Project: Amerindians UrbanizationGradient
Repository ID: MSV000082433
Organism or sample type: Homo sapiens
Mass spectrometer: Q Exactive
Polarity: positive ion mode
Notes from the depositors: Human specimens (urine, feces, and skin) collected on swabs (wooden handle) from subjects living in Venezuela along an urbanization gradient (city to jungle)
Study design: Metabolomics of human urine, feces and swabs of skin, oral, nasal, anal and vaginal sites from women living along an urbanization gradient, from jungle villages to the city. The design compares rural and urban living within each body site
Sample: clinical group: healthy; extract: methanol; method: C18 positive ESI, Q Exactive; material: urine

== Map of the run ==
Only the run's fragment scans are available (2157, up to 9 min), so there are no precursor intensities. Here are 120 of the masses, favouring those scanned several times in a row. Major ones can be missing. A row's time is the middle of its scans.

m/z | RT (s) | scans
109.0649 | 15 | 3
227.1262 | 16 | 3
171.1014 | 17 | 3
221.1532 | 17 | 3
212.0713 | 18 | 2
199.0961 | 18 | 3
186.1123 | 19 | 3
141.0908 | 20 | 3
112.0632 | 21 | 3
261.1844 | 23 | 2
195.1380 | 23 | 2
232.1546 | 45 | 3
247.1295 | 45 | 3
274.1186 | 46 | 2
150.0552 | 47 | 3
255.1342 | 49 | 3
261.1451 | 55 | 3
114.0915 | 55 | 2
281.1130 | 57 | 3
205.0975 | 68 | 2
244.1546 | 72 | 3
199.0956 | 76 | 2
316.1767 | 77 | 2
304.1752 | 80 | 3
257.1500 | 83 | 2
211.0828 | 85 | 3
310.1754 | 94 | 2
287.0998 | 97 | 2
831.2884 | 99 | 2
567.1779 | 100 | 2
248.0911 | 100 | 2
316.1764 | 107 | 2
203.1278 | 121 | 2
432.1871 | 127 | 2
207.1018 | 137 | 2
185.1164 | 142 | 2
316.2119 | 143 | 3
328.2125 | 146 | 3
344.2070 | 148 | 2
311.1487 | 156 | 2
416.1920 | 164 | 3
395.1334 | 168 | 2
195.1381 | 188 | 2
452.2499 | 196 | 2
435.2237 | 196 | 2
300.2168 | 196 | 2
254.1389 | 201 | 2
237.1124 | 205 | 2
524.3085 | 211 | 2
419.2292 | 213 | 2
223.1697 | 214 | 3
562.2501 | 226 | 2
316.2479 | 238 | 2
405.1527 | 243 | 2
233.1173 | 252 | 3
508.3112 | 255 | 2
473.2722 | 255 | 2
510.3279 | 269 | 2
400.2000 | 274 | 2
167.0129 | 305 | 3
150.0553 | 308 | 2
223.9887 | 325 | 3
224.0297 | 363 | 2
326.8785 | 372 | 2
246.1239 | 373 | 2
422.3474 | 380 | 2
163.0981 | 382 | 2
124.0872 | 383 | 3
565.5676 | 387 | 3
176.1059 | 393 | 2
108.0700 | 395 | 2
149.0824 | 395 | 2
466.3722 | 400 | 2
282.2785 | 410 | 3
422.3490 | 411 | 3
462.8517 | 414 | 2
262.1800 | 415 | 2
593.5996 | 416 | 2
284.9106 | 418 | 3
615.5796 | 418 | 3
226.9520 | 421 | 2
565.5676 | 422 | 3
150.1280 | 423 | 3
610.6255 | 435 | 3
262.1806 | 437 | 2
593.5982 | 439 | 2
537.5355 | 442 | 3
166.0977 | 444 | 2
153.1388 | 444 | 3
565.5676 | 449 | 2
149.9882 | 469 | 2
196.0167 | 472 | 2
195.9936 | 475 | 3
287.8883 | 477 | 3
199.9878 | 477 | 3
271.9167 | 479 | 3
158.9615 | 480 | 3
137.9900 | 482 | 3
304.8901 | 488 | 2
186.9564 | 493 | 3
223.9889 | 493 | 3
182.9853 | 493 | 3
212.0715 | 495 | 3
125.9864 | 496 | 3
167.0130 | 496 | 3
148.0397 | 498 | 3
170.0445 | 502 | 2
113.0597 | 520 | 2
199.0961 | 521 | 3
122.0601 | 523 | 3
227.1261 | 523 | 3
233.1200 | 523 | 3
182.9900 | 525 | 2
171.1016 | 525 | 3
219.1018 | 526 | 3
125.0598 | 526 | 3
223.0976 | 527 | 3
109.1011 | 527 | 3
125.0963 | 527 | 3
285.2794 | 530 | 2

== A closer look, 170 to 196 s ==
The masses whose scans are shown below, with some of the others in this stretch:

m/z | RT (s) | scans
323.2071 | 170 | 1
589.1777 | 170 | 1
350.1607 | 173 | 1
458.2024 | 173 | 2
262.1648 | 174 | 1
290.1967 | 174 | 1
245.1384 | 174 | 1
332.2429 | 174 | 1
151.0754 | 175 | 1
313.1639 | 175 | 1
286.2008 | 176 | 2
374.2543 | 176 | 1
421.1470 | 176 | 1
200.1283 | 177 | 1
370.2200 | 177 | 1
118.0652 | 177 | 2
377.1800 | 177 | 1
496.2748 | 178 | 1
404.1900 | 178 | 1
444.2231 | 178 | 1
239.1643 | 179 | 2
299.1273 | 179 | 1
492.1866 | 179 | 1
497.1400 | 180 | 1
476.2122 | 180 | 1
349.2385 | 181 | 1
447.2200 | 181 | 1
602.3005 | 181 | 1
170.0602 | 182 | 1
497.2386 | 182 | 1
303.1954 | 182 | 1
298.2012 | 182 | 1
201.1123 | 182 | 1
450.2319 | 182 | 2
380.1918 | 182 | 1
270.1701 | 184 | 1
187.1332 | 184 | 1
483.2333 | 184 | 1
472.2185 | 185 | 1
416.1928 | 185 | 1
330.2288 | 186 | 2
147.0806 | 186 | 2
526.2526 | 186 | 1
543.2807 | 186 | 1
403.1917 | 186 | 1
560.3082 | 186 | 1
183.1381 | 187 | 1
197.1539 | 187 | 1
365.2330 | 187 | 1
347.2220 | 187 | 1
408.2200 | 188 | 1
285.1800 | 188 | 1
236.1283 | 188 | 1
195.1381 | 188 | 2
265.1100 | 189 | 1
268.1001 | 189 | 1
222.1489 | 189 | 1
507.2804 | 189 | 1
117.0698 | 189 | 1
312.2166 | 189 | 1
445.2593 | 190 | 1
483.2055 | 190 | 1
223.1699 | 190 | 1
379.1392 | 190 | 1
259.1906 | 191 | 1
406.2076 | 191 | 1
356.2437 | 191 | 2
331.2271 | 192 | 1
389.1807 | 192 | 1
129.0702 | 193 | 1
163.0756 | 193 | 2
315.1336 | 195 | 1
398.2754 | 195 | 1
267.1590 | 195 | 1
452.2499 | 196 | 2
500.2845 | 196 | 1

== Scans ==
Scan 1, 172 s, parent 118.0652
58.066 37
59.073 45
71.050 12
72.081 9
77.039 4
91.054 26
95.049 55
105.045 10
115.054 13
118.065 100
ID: Composition C8H8N+; not identified further.

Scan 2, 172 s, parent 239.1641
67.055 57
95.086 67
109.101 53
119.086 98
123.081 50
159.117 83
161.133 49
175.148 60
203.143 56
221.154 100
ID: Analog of 1-methyl-4-(6-methylhept-5-en-2-yl)-2,3-dioxabicyclo[2.2.2]oct-5-ene (CC(C)=CCCC(C)C12C=CC(C)(CC1)OO2); mass difference +1.9793, +O -CH2. Likely C14H22O3, observed as [M+H]+. The link is tentative.
Peaks:
67.055 = C5H7+
95.086 = C7H11+
109.101 = C8H13+
119.086 = C9H11+
123.081 = C8H11O+
159.117 = C12H15+
161.133 = C12H17+
175.148 = C13H19+
203.143 = C14H19O+
221.154 = C14H21O2+

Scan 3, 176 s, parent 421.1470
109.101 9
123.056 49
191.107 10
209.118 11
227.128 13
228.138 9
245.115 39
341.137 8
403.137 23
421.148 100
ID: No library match. No confident formula. Precursor loses H2O to 403.137, C6H8O6 to 245.115. Low-mass fragments fit 109.101 C8H13+.

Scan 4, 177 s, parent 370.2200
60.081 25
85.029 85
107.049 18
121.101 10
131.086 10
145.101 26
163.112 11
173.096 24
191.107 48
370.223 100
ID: A weak lead: CAR 12:3;O2, C19H31NO6, [M+H]+.
Peaks:
60.081 = C3H10N+
85.029 = C4H5O2+
107.049 = C7H7O+
121.101 = C9H13+
131.086 = C10H11+
145.101 = C11H13+
163.112 = C11H15O+
173.096 = C12H13O+
191.107 = C12H15O2+
370.223 = C19H32NO6+ (precursor)

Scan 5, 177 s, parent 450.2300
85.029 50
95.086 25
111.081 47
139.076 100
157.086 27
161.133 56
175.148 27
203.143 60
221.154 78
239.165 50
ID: Ion C20H36NO10+, likely [M+NH4]+ of C20H32O10; structure open.
Peaks:
85.029 = C4H5O2+
95.086 = C7H11+
111.081 = C7H11O+
139.076 = C8H11O2+
157.086 = C8H13O3+
161.133 = C12H17+
175.148 = C13H19+
203.143 = C14H19O+
221.154 = C14H21O2+
239.165 = C14H23O3+

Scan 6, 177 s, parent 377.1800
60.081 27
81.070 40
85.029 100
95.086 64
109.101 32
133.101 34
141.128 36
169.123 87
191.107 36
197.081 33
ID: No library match. No confident formula. Low-mass fragments fit 133.101 C10H13+, 109.101 C8H13+, 95.086 C7H11+, 85.029 C4H5O2+, 81.070 C6H9+, 60.081 C3H10N+. Possible markers: 85.029 (the acylcarnitine marker).

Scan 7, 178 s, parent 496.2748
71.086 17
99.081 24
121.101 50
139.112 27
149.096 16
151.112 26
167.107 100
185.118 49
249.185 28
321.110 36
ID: Ion C22H42NO11+, likely [M+NH4]+ of C22H38O11; structure open.
Peaks:
71.086 = C5H11+
99.081 = C6H11O+
121.101 = C9H13+
139.112 = C9H15O+
149.096 = C10H13O+
151.112 = C10H15O+
167.107 = C10H15O2+
185.118 = C10H17O3+
249.185 = C16H25O2+

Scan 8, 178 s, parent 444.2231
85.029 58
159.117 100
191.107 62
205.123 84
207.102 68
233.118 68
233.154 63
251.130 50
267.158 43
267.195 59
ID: Ion formula probably C21H34NO9+.
Peaks:
85.029 = C4H5O2+
159.117 = C12H15+
191.107 = C12H15O2+
205.123 = C13H17O2+
207.102 = C12H15O3+
233.118 = C14H17O3+
233.154 = C15H21O2+
267.158 = C15H23O4+
267.195 = C16H27O3+

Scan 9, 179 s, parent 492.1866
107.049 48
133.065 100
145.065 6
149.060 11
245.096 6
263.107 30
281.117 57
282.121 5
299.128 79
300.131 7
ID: Tentatively Enterolactone 3''-glucuronide, O=C1OCC(Cc2cccc(OC3OC(C(=O)O)C(O)C(O)C3O)c2)C1Cc1cccc(O)c1 or a related isomer (C24H26O10, [M+NH4]+). Class: Lignan glycosides.
Peaks:
107.049 = C7H7O+
133.065 = C9H9O+
145.065 = C10H9O+
149.060 = C9H9O2+
245.096 = C18H13O+
263.107 = C18H15O2+
281.117 = C18H17O3+
299.128 = C18H19O4+
Ranked candidates for C24H26O10 [M+NH4]+:
Enterolactone 3''-glucuronide, O=C1OCC(Cc2cccc(OC3OC(C(=O)O)C(O)C(O)C3O)c2)C1Cc1cccc(O)c1, p=0.26
Enterolactone 3'-glucuronide, O=C1OCC(Cc2cccc(O)c2)C1Cc1cccc(OC2OC(C(=O)O)C(O)C(O)C2O)c1, p=0.24
other, p=0.50

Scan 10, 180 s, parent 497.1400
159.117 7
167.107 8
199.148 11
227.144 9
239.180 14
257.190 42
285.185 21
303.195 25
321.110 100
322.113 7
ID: Ion C24H26NaO10+, likely [M+Na]+ of C24H26O10; structure open. This scan alone may not settle the call.
Peaks:
159.117 = C12H15+
167.107 = C10H15O2+
199.148 = C15H19+
227.144 = C16H19O+
239.180 = C18H23+
321.110 = C18H18NaO4+

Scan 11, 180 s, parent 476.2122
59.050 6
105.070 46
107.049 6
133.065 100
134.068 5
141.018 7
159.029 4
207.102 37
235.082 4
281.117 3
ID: Ion C21H34NO11+, likely [M+NH4]+ of C21H30O11; structure open.
Peaks:
59.050 = C3H7O+
105.070 = C8H9+
107.049 = C7H7O+
133.065 = C9H9O+
141.018 = C6H5O4+
207.102 = C12H15O3+

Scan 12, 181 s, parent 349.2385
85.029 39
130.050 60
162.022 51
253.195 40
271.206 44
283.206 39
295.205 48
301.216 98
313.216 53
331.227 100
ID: Tentatively Alfadolone, CC12CC(=O)C3C(CCC4CC(O)CCC43C)C1CCC2C(=O)CO (C21H32O4, [M+H]+). Class: Steroids and steroid derivatives.
Peaks:
85.029 = C4H5O2+
253.195 = C19H25+
271.206 = C19H27O+
283.206 = C20H27O+
295.205 = C21H27O+
301.216 = C20H29O2+
313.216 = C21H29O2+
331.227 = C21H31O3+
Ranked candidates for C21H32O4 [M+H]+:
Alfadolone, CC12CC(=O)C3C(CCC4CC(O)CCC43C)C1CCC2C(=O)CO, p=0.51
CC(=O)C1(O)CCC2C3CCC4CC(O)CCC4(C)C3C(=O)CC21C, p=0.19
CC12CCC3C(CCC4=CC(=O)CC(O)C43C)C1CCC2C(O)CO, p=0.05
CC(=O)C1CCC2C3CCC4CC(O)C(O)CC4(C)C3C(=O)CC12C, p=0.03
other, p=0.22

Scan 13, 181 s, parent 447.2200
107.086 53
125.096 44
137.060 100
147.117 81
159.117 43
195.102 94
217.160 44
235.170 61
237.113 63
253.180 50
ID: Composition C21H35O10+; not identified further.
Peaks:
107.086 = C8H11+
125.096 = C8H13O+
137.060 = C8H9O2+
147.117 = C11H15+
159.117 = C12H15+
195.102 = C11H15O3+
217.160 = C15H21O+
235.170 = C15H23O2+
237.113 = C13H17O4+
253.180 = C15H25O3+

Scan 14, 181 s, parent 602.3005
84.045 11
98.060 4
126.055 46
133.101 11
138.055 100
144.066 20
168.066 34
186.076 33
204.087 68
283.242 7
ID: Ion formula probably C29H48NO10S+.
Peaks:
84.045 = C4H6NO+
98.060 = C5H8NO+
126.055 = C6H8NO2+
133.101 = C10H13+
138.055 = C7H8NO2+
144.066 = C6H10NO3+
168.066 = C8H10NO3+
186.076 = C8H12NO4+
204.087 = C8H14NO5+
283.242 = C21H31+

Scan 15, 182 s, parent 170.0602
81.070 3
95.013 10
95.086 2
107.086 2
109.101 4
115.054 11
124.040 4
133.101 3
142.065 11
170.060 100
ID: Composition C11H8NO+; not identified further. This scan alone may not settle the call.

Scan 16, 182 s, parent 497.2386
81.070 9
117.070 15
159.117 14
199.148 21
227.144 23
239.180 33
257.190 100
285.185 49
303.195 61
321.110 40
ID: Ion C25H37O10+, likely [M+H]+ of C25H36O10; structure open.
Peaks:
81.070 = C6H9+
117.070 = C9H9+
159.117 = C12H15+
199.148 = C15H19+
227.144 = C16H19O+
239.180 = C18H23+
257.190 = C18H25O+
285.185 = C19H25O2+
303.195 = C19H27O3+

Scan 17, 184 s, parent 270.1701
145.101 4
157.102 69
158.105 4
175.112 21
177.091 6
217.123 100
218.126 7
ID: Ion C14H24NO4+, likely [M+NH4]+ of C14H20O4; structure open.
Peaks:
157.102 = C12H13+
175.112 = C12H15O+
177.091 = C11H13O2+
217.123 = C14H17O2+

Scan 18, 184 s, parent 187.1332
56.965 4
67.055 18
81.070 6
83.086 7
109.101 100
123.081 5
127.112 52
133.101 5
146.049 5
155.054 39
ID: Ion C10H19O3+, likely [M+H]+ of C10H18O3; structure open.
Peaks:
67.055 = C5H7+
81.070 = C6H9+
83.086 = C6H11+
109.101 = C8H13+
123.081 = C8H11O+
127.112 = C8H15O+
133.101 = C10H13+

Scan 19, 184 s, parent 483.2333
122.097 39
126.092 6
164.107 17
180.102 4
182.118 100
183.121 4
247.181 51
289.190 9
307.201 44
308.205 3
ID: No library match. No confident formula. Precursor loses C6H8O6 to 307.201. Low-mass fragments fit 122.097 C8H12N+.

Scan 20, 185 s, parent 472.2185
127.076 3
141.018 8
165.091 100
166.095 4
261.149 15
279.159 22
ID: Likely alpha-CEHC glucuronide, Cc1c(C)c2c(c(C)c1OC1OC(C(=O)O)C(O)C(O)C1O)CCC(C)(CCC(=O)O)O2 or a close isomer (C22H30O10, [M+NH4]+). Class: Organooxygen compounds.
Peaks:
141.018 = C6H5O4+
165.091 = C10H13O2+
261.149 = C16H21O3+
279.159 = C16H23O4+
Ranked candidates for C22H30O10 [M+NH4]+:
alpha-CEHC glucuronide, Cc1c(C)c2c(c(C)c1OC1OC(C(=O)O)C(O)C(O)C1O)CCC(C)(CCC(=O)O)O2, p=0.36
other, p=0.64

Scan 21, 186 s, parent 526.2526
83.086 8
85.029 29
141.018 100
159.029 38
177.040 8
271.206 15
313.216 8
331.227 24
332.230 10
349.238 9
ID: Ion C22H40NO13+, likely [M+NH4]+ of C22H36O13; structure open.
Peaks:
83.086 = C6H11+
85.029 = C4H5O2+
141.018 = C6H5O4+
159.029 = C6H7O5+
177.040 = C6H9O6+
271.206 = C19H27O+
313.216 = C21H29O2+
331.227 = C21H31O3+
349.238 = C21H33O4+

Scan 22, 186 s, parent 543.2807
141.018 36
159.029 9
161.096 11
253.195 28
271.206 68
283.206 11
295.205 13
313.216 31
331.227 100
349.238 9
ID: Ion C27H43O11+, likely [M+H]+ of C27H42O11; structure open. Class: Steroids and steroid derivatives.
Peaks:
141.018 = C6H5O4+
159.029 = C6H7O5+
161.096 = C11H13O+
253.195 = C19H25+
271.206 = C19H27O+
283.206 = C20H27O+
295.205 = C21H27O+
313.216 = C21H29O2+
331.227 = C21H31O3+
349.238 = C21H33O4+
Ranked candidates for C27H42O11 [M+H]+:
CC12CCC(OC3OC(C(=O)O)C(O)C(O)C3O)CC1CCC1C2C(=O)CC2(C)C1CCC2(O)C(O)CO, p=0.23
Cortolone-3-glucuronide, CC12CC(OC3OC(C(=O)O)C(O)C(O)C3O)CCC1CCC1C2C(=O)CC2(C)C1CCC2(O)C(O)CO, p=0.13
CC12CCC(O)CC1CCC1C2C(O)CC2(C)C1CCC2(O)C(=O)COC1OC(C(=O)O)C(O)C(O)C1O, p=0.05
other, p=0.59

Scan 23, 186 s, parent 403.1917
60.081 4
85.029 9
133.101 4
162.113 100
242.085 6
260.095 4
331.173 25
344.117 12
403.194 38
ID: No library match. No confident formula. Low-mass fragments fit 162.113 C7H16NO3+, 85.029 C4H5O2+.

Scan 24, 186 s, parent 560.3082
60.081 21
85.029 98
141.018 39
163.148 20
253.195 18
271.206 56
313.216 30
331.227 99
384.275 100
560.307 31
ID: Appears at about the same time as scan 22, and the two masses fit one molecule, C27H42O11, as [M+H]+ there and [M+NH4]+ here. The ion is then C27H46NO11+.
Peaks:
85.029 = C4H5O2+
141.018 = C6H5O4+
163.148 = C12H19+
253.195 = C19H25+
271.206 = C19H27O+
331.227 = C21H31O3+
384.275 = C21H38NO5+
560.307 = C27H46NO11+ (precursor)

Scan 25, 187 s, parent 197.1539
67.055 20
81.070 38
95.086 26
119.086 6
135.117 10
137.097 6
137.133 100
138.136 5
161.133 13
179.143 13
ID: Composition C12H21O2+; not identified further.
Peaks:
67.055 = C5H7+
81.070 = C6H9+
95.086 = C7H11+
119.086 = C9H11+
135.117 = C10H15+
137.097 = C9H13O+
137.133 = C10H17+
161.133 = C12H17+
179.143 = C12H19O+

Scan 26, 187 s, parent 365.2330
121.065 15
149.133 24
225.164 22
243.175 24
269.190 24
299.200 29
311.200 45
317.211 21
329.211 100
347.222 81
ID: Tentatively Tetrahydrocortisone, CC12CCC(O)CC1CCC1C2C(=O)CC2(C)C1CCC2(O)C(=O)CO or a related isomer (C21H32O5, [M+H]+). Class: Steroids and steroid derivatives.
Peaks:
121.065 = C8H9O+
149.133 = C11H17+
243.175 = C17H23O+
269.190 = C19H25O+
299.200 = C20H27O2+
311.200 = C21H27O2+
317.211 = C20H29O3+
329.211 = C21H29O3+
347.222 = C21H31O4+
Ranked candidates for C21H32O5 [M+H]+:
Tetrahydrocortisone, CC12CCC(O)CC1CCC1C2C(=O)CC2(C)C1CCC2(O)C(=O)CO, p=0.44
18-Hydroxy-11-dehydrotetrahydrocorticosterone, CC12CCC(O)CC1CCC1C2C(=O)CC2(CO)C(C(=O)CO)CCC12, p=0.09
CC12C=CC(=O)CC1CCC1C2CCC2(C)C1C(O)CC2(O)C(O)CO, p=0.04
CC12C(=CC(=O)CC1O)CCC1C2CCC2(C)C1CCC2(O)C(O)CO, p=0.04
other, p=0.39

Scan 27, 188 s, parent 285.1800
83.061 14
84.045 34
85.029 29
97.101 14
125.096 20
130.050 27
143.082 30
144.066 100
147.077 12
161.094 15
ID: Ion C14H25N2O4+, likely [M+H]+ of C14H24N2O4; structure open.
Peaks:
83.061 = C4H7N2+
84.045 = C4H6NO+
85.029 = C4H5O2+
97.101 = C7H13+
125.096 = C8H13O+
130.050 = C5H8NO3+
143.082 = C6H11N2O2+
144.066 = C6H10NO3+
147.077 = C5H11N2O3+

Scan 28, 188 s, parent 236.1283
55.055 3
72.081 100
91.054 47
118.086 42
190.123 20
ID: [M+H]+ of C13H17NO3; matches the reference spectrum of CC(C)C(NC(=O)Cc1ccccc1)C(=O)O.
Peaks:
55.055 = C4H7+
72.081 = C4H10N+ valine immonium
91.054 = C7H7+ benzyl/tropylium
118.086 = C5H12NO2+ from *NC(C(=O)O)C(C)C
190.123 = C12H16NO+

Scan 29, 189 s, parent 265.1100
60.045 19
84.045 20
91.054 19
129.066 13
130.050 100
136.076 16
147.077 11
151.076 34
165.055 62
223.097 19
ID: Composition C11H21O5S+; not identified further. This ion alone may not settle the call. Much of the strong signal is not assigned to this ion.

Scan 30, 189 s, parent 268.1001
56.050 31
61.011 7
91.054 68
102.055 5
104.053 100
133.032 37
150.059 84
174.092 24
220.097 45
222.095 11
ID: Level 2: C13H17NO3S | [M+H]+ | CSCCC(NC(=O)Cc1ccccc1)C(=O)O.
Peaks:
56.050 = C3H6N+
61.011 = C2H5S+
91.054 = C7H7+ benzyl/tropylium
102.055 = C4H8NO2+
104.053 = C4H10NS+
133.032 = C5H9O2S+ from *C(CCSC)C(=O)O
150.059 = C5H12NO2S+ from *NC(CCSC)C(=O)O
174.092 = C11H12NO+
220.097 = C12H14NO3+
222.095 = C12H16NOS+

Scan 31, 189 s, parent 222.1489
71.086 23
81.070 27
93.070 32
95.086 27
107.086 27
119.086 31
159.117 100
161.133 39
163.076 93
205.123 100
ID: Composition C13H20NO2+; not identified further.
Peaks:
71.086 = C5H11+
81.070 = C6H9+
93.070 = C7H9+
95.086 = C7H11+
107.086 = C8H11+
119.086 = C9H11+
159.117 = C12H15+
161.133 = C12H17+
163.076 = C10H11O2+
205.123 = C13H17O2+

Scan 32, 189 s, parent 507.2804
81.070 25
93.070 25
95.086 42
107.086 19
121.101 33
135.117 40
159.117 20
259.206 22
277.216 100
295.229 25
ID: Ion C24H43O11+, likely [M+H]+ of C24H42O11; structure open.
Peaks:
81.070 = C6H9+
93.070 = C7H9+
95.086 = C7H11+
107.086 = C8H11+
121.101 = C9H13+
135.117 = C10H15+
159.117 = C12H15+
259.206 = C18H27O+
277.216 = C18H29O2+
295.229 = C18H31O3+

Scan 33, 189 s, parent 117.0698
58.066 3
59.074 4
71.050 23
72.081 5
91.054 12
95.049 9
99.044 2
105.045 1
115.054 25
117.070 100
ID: Composition C9H9+; not identified further. This scan alone may not settle the call.

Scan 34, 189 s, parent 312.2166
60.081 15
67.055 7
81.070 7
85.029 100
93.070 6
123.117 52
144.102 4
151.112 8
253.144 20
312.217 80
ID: Level 3: CAR 10:2 | C17H29NO4 | [M+H]+.
Peaks:
60.081 = C3H10N+
67.055 = C5H7+
81.070 = C6H9+
85.029 = C4H5O2+
93.070 = C7H9+
123.117 = C9H15+
151.112 = C10H15O+
253.144 = C14H21O4+
312.217 = C17H30NO4+ (precursor)

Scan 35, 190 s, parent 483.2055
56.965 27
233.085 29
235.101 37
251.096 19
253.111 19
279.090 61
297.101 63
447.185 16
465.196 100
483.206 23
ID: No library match. Candidate ion formulas, none certain: C25H31N4O4S+, score 0.16. Precursor loses H2O to 465.196, 2 H2O to 447.185.

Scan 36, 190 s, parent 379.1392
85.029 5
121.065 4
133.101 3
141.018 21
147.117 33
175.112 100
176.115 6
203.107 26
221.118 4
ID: Ion formula probably C19H23O8+. This ion alone may not settle the call.
Peaks:
85.029 = C4H5O2+
121.065 = C8H9O+
141.018 = C6H5O4+
147.117 = C11H15+
175.112 = C12H15O+
203.107 = C13H15O2+
221.118 = C13H17O3+

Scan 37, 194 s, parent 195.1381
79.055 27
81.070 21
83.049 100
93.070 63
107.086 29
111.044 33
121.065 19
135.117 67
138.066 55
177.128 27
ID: Composition C12H19O2+; not identified further.
Peaks:
79.055 = C6H7+
81.070 = C6H9+
83.049 = C5H7O+
93.070 = C7H9+
107.086 = C8H11+
111.044 = C6H7O2+
121.065 = C8H9O+
135.117 = C10H15+
177.128 = C12H17O+

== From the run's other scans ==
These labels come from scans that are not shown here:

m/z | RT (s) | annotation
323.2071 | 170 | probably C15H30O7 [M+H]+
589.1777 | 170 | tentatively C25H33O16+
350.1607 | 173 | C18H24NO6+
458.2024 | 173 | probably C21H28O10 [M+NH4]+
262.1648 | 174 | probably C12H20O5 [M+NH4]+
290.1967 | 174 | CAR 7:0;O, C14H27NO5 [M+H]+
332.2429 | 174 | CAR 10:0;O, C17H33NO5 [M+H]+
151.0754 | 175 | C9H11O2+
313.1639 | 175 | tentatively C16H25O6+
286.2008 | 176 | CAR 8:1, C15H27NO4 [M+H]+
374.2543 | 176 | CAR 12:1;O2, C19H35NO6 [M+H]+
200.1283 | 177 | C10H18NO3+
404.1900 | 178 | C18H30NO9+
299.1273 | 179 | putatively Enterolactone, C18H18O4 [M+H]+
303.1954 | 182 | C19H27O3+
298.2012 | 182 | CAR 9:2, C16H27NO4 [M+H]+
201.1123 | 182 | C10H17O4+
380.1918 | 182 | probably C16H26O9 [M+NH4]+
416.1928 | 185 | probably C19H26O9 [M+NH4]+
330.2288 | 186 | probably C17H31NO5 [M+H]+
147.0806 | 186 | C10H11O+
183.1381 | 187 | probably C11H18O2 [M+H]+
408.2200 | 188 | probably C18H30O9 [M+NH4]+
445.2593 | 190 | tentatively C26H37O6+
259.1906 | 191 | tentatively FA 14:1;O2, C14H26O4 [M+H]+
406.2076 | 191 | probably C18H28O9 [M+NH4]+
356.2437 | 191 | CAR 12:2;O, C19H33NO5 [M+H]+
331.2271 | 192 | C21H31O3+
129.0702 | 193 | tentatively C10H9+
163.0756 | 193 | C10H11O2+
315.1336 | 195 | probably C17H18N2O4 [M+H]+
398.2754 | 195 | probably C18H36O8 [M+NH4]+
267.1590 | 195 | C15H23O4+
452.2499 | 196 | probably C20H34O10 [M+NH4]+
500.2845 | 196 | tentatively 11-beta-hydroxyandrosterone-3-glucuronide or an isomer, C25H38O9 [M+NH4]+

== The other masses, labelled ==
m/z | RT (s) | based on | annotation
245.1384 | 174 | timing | probably [M+H]+ of the molecule that gives 262.1648 (C12H20O5)
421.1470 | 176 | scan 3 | no label
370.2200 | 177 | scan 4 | tentatively CAR 12:3;O2, C19H31NO6 [M+H]+
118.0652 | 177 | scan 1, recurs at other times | probably C8H8N+ (perhaps background, or a peak's tail)
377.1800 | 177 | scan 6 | no label
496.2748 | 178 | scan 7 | probably C22H38O11 [M+NH4]+
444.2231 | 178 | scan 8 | tentatively C21H34NO9+
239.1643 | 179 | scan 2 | probably C14H22O3 [M+H]+
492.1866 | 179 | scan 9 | tentatively Enterolactone 3''-glucuronide or an isomer, C24H26O10 [M+NH4]+
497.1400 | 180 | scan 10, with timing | probably C24H26O10 [M+Na]+, though it may just be [M+K]+ of the molecule that gives 476.2122 (C21H30O11)
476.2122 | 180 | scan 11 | probably C21H30O11 [M+NH4]+
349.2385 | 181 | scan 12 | tentatively Alfadolone, C21H32O4 [M+H]+
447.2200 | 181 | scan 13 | C21H35O10+
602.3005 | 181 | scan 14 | tentatively C29H48NO10S+
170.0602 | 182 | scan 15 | probably C11H8NO+
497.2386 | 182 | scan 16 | probably C25H36O10 [M+H]+
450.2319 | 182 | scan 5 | probably C20H32O10 [M+NH4]+
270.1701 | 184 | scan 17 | probably C14H20O4 [M+NH4]+
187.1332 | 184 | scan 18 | probably C10H18O3 [M+H]+
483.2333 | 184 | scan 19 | no label
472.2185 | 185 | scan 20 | likely alpha-CEHC glucuronide or an isomer, C22H30O10 [M+NH4]+
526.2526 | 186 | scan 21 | probably C22H36O13 [M+NH4]+
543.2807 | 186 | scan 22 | probably C27H42O11 [M+H]+
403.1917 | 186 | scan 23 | no label
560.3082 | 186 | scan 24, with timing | probably [M+NH4]+ of the molecule that gives 543.2807 (C27H42O11)
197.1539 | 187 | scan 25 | C12H21O2+
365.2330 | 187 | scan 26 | tentatively Tetrahydrocortisone or an isomer, C21H32O5 [M+H]+
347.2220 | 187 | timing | probably [M+H-H2O]+ of the molecule that gives 365.2330 (tentatively Tetrahydrocortisone or an isomer)
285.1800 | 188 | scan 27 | probably C14H24N2O4 [M+H]+
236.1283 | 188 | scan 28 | putatively CC(C)C(NC(=O)Cc1ccccc1)C(=O)O, C13H17NO3 [M+H]+
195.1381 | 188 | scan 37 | C12H19O2+
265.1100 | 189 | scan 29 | probably C11H21O5S+ (the spectrum may be mixed)
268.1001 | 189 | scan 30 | putatively CSCCC(NC(=O)Cc1ccccc1)C(=O)O, C13H17NO3S [M+H]+
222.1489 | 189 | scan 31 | C13H20NO2+
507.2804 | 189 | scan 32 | probably C24H42O11 [M+H]+
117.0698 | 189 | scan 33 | probably C9H9+
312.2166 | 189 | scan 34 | CAR 10:2, C17H29NO4 [M+H]+
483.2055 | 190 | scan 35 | no label
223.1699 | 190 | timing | probably [M+H-2H2O]+ of the molecule that gives 259.1906 (tentatively FA 14:1;O2)
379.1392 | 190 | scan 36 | tentatively C19H23O8+
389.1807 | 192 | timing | probably [M+H]+ of the molecule that gives 406.2076 (C18H28O9)

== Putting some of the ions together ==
- At 174 s, 2 masses probably come from one molecule, C12H20O5: 262.1648 [M+NH4]+ and 245.1384 [M+H]+.
- At 186 s, 2 masses probably come from one molecule, C27H42O11: 543.2807 [M+H]+ and 560.3082 [M+NH4]+.
- At 187 s, 2 masses probably come from one molecule, tentatively Tetrahydrocortisone or an isomer (C21H32O5): 365.2330 [M+H]+ and 347.2220 [M+H-H2O]+.
- At 191 s, 2 masses probably come from one molecule, tentatively FA 14:1;O2 (C14H26O4): 259.1906 [M+H]+ and 223.1699 [M+H-2H2O]+.
- At 191 s, 2 masses probably come from one molecule, C18H28O9: 406.2076 [M+NH4]+ and 389.1807 [M+H]+.